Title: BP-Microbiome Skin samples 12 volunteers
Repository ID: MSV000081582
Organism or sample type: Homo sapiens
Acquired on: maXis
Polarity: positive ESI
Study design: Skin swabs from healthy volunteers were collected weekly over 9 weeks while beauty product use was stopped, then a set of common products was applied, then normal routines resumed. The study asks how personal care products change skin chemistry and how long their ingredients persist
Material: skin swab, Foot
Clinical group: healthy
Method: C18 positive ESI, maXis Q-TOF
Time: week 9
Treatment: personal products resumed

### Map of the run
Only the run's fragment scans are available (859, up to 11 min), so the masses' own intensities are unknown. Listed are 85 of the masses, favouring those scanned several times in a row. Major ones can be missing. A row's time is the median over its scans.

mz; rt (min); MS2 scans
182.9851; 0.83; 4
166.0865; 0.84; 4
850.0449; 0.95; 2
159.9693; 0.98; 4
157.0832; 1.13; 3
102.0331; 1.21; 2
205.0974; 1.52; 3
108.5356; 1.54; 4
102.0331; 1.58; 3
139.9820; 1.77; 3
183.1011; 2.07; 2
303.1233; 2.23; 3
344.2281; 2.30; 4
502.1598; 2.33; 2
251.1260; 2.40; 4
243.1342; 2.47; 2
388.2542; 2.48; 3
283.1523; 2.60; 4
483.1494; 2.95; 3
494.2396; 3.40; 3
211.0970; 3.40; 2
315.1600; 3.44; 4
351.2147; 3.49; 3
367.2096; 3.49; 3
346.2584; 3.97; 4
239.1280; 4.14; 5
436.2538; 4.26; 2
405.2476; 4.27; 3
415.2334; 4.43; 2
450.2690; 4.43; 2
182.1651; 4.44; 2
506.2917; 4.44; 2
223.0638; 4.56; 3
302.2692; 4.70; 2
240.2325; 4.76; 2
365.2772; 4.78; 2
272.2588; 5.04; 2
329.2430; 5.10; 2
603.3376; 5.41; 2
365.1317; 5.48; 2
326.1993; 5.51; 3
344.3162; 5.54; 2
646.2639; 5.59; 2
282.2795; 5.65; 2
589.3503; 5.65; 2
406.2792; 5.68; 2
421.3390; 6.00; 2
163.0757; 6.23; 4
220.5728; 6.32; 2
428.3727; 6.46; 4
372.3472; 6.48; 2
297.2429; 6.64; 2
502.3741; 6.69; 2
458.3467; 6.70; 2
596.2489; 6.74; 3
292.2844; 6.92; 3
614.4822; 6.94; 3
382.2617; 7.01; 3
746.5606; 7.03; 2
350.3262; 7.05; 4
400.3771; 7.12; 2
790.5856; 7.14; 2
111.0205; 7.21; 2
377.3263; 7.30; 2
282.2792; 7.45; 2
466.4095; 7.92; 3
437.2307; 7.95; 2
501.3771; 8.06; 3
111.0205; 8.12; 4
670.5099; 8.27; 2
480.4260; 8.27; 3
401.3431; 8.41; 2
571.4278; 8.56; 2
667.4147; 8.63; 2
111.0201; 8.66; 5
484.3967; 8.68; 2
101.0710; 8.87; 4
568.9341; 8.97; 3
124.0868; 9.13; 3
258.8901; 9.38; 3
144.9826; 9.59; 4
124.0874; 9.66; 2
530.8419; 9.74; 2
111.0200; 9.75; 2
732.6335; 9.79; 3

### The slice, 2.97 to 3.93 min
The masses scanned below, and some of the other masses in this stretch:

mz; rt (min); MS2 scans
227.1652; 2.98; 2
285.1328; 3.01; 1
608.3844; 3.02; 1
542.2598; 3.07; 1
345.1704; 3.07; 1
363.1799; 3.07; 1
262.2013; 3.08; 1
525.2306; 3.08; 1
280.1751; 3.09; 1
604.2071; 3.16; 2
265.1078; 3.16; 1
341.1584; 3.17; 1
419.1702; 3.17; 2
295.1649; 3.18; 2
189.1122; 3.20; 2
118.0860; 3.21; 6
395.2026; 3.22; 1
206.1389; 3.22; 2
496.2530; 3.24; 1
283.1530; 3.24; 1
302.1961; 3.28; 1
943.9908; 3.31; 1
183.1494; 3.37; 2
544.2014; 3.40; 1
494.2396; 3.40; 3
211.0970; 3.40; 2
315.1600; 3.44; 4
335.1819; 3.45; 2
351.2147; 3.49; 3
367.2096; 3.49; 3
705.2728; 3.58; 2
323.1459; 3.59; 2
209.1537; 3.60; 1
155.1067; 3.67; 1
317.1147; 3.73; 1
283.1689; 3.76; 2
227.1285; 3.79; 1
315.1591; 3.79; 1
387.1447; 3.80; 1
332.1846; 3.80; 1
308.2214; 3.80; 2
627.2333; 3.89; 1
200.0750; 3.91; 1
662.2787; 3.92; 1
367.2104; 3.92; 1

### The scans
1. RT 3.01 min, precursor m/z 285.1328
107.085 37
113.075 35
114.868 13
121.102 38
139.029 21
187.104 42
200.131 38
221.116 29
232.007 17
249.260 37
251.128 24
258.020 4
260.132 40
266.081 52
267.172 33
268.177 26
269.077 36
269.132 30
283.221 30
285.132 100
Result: Tentative composition C12H22NaO6+. This ion alone may not settle the call. Some main peaks are unassigned, so the spectrum may be mixed.

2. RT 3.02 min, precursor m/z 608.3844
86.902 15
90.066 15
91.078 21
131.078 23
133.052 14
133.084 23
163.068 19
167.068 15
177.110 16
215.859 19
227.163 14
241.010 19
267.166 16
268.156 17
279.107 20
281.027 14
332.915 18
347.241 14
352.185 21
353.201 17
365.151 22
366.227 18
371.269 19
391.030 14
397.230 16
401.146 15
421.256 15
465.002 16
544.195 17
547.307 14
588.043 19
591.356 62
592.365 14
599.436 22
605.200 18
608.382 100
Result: Tentative composition C26H58NO14+. This scan alone may not settle the call.

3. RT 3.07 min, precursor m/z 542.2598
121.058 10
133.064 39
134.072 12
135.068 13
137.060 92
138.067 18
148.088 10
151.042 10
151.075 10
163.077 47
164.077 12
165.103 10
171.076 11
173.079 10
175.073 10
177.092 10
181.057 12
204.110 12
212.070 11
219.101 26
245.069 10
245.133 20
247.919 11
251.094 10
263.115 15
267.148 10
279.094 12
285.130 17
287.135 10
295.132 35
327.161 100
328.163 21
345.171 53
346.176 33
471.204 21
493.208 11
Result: Ion C26H40NO11+, likely [M+NH4]+ of C26H36O11; structure open.
Annotated peaks:
  133.064 C9H9O+
  137.060 C8H9O2+
  151.075 C9H11O2+
  173.079 C8H13O4+
  177.092 C11H13O2+
  212.070 C13H10NO2+
  219.101 C13H15O3+
  245.133 C19H17+
  287.135 C10H23O9+
  295.132 C19H19O3+
  345.171 C20H25O5+
  471.204 C26H31O8+
  493.208 C25H33O10+

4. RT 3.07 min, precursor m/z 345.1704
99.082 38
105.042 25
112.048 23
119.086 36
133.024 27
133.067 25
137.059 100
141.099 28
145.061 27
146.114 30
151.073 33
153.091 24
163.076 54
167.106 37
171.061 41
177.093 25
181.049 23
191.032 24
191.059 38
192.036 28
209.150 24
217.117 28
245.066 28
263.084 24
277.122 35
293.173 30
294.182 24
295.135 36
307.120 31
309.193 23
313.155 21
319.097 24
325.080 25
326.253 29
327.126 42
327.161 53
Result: Ion C20H25O5+, likely [M+H]+ of C20H24O5; structure open. Some main peaks are unassigned, so the spectrum may be mixed.

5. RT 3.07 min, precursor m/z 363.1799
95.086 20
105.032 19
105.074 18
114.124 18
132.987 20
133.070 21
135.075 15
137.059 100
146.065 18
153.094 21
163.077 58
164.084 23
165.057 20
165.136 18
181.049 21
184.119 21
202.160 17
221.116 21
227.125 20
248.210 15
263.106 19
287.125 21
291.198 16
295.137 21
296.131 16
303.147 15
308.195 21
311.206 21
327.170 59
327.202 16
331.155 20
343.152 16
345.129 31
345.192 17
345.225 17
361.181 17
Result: [M+H]+ of C20H26O6; best candidate, uncertain: Secoisolariciresinol, COc1cc(CC(CO)C(CO)Cc2ccc(O)c(OC)c2)ccc1O. Some main peaks are unassigned, so the spectrum may be mixed.

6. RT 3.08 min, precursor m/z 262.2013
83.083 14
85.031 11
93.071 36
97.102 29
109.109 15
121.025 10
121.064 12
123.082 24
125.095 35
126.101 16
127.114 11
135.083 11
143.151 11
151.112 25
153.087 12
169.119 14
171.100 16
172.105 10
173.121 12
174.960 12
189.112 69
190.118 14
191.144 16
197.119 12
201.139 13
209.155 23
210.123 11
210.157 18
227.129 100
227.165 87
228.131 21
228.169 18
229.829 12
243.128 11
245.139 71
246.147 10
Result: Tentative composition C13H28NO4+. This scan alone may not settle the call. Some main peaks are unassigned, so the spectrum may be mixed.

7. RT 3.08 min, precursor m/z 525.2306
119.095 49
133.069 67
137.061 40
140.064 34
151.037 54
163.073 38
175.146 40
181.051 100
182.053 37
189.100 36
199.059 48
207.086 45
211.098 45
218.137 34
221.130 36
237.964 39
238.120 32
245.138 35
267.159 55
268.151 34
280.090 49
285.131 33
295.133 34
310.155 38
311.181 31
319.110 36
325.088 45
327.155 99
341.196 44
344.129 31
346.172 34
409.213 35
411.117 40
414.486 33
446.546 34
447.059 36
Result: Tentative composition C26H37O11+. This scan alone may not settle the call. Some main peaks are unassigned, so the spectrum may be mixed.

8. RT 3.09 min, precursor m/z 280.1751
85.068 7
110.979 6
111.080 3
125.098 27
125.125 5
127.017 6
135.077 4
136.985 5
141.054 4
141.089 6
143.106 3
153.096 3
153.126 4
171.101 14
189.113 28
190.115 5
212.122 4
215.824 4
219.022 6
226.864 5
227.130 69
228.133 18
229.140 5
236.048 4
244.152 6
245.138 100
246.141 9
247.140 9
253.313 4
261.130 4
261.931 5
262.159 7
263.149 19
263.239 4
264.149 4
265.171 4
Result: Tentatively the lipid MG 9:1;O2 (C12H22O6, [M+NH4]+). This scan alone may not settle the call.
Annotated peaks:
  141.054 C7H9O3+
  171.101 C9H15O3+
  189.113 C9H17O4+ loss of C3H9NO2
  244.152 C12H22NO4+ loss of 2 H2O
  245.138 C12H21O5+ loss of H2O + NH3
  263.149 C12H23O6+ loss of NH3

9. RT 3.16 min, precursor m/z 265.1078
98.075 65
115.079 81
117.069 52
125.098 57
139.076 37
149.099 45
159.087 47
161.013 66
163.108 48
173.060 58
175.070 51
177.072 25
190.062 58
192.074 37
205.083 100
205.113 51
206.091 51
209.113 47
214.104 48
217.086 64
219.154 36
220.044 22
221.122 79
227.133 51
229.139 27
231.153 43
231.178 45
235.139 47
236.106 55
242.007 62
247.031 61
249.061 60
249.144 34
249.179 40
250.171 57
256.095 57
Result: Tentative composition C14H17O5+. This scan alone may not settle the call. Some main peaks are unassigned, so the spectrum may be mixed.

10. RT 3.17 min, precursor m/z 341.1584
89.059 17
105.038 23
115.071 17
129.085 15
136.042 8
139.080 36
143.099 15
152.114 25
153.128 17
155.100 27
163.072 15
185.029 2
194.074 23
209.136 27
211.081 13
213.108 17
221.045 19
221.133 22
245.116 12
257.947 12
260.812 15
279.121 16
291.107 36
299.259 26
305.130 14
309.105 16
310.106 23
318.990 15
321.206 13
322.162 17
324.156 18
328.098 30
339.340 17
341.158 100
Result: Low-mass fragments fit 153.128 C10H17O+, 89.059 C4H9O2+.

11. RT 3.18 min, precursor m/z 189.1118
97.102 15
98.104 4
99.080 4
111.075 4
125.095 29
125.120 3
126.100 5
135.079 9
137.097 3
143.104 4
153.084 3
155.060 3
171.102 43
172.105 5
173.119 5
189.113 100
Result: Azelaic acid, C9H16O4, [M+H]+, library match (level 2). SMILES OC(=O)CCCCCCCC(=O)O Lipid shorthand: FA 9:1;O2. A positional isomer or stereoisomer could give the same spectrum.
Annotated peaks:
  97.102 C7H13+ loss of C2H4O4
  125.095 C8H13O+ loss of CH2O2 + H2O
  171.102 C9H15O3+ loss of H2O
  189.113 C9H17O4+ (precursor)

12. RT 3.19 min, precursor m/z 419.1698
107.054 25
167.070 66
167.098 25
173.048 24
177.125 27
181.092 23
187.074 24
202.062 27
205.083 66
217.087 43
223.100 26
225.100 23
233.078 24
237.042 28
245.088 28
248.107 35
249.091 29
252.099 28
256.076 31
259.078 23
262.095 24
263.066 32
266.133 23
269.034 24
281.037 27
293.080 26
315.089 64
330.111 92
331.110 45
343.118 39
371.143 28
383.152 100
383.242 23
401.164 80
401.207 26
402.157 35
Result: Ion formula C22H27O8+; adduct and structure open. This scan alone may not settle the call. Some main peaks are unassigned, so the spectrum may be mixed.

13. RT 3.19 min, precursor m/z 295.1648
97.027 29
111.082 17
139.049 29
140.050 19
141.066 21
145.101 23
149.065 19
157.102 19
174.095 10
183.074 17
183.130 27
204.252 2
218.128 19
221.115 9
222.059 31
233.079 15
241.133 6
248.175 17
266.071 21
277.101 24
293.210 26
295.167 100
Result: Losses from the precursor: 3 H2O to 241.133. Low-mass fragments fit 157.102 C12H13+, 145.101 C11H13+, 111.082 C7H11O+.

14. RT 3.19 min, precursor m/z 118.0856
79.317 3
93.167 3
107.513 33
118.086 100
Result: Ion formula C5H12NO2+; adduct and structure open. This scan alone may not settle the call.

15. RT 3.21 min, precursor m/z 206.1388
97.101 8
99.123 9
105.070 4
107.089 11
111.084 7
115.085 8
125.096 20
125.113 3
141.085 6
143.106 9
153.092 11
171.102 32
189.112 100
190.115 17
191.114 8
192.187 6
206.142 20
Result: Comes out with scan 11, and together they fit one molecule, C9H16O4, as [M+H]+ there and [M+NH4]+ here. So this ion is probably C9H20NO4+.
Structure candidates for C9H16O4 [M+NH4]+, most likely first:
  Azelaic acid, O=C(O)CCCCCCCC(=O)O 27%
  none of these 73%
Annotated peaks:
  97.101 C7H13+
  105.070 C8H9+
  125.096 C8H13O+
  143.106 C8H15O2+ loss of CH5NO2
  153.092 C9H13O2+ loss of 2 H2O + NH3
  171.102 C9H15O3+ loss of H2O + NH3
  189.112 C9H17O4+ loss of NH3

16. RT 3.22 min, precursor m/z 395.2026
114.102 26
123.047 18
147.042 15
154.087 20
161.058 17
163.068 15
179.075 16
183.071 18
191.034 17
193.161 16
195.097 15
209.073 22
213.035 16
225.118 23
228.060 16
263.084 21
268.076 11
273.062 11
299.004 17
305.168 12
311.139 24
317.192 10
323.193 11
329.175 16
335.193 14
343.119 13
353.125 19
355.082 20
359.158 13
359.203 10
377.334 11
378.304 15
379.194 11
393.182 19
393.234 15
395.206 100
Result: Ion formula C19H32NaO7+; adduct and structure open. This ion alone may not settle the call. Some main peaks are unassigned, so the spectrum may be mixed.

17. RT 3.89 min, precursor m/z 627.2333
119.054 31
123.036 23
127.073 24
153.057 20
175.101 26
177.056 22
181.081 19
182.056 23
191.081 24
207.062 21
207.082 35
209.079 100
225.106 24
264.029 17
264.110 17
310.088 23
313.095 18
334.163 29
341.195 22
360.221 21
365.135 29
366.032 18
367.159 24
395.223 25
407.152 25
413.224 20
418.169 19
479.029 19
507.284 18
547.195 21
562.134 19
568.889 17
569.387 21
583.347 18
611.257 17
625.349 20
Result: C33H34F3N2O7+ fits the precursor's mass; [M+H]+ of C33H33F3N2O7. Structure not assigned.
Annotated peaks:
  127.073 C5H10F3+

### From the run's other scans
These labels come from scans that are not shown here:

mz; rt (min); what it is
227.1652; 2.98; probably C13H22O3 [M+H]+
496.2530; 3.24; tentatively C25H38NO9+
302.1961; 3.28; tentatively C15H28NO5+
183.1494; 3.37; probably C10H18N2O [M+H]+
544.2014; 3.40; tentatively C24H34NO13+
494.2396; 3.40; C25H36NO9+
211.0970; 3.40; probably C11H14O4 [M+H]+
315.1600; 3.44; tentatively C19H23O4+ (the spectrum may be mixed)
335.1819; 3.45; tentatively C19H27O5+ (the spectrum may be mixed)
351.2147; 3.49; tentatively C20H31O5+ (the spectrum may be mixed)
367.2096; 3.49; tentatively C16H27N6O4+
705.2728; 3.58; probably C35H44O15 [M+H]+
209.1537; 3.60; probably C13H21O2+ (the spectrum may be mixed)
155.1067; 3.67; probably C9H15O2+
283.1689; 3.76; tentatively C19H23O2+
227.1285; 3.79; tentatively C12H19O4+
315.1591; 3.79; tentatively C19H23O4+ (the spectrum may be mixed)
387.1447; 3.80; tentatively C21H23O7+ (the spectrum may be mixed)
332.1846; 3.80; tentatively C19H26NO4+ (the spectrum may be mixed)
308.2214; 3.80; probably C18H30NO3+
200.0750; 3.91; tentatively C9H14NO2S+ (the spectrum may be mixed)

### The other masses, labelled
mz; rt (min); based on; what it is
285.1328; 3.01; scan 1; tentatively C12H22NaO6+ (the spectrum may be mixed)
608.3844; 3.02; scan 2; tentatively C26H58NO14+
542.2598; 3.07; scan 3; probably C26H36O11 [M+NH4]+
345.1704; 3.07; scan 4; probably C20H24O5 [M+H]+ (the spectrum may be mixed)
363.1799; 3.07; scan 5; tentatively Secoisolariciresinol, C20H26O6 [M+H]+ (the spectrum may be mixed)
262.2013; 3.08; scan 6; tentatively C13H28NO4+ (the spectrum may be mixed)
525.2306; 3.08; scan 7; tentatively C26H37O11+ (the spectrum may be mixed)
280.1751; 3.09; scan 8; tentatively MG 9:1;O2, C12H22O6 [M+NH4]+
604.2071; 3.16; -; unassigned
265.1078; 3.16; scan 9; tentatively C14H17O5+ (the spectrum may be mixed)
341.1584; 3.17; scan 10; unassigned
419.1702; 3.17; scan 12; probably C22H27O8+ (the spectrum may be mixed)
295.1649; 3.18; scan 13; unassigned
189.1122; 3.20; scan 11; putatively Azelaic acid, C9H16O4 [M+H]+
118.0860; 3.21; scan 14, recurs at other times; probably C5H12NO2+ (perhaps background, or a peak's tail)
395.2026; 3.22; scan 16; probably C19H32NaO7+ (the spectrum may be mixed)
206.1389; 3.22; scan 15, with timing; probably [M+NH4]+ of the molecule that gives 189.1122 (putatively Azelaic acid)
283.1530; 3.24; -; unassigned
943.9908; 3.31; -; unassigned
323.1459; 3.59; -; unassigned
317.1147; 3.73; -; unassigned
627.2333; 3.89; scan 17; probably C33H33F3N2O7 [M+H]+
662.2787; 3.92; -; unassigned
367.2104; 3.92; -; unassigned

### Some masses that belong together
- At 3.20 min, 2 masses probably come from one molecule, putatively Azelaic acid (C9H16O4): 189.1122 [M+H]+ and 206.1389 [M+NH4]+.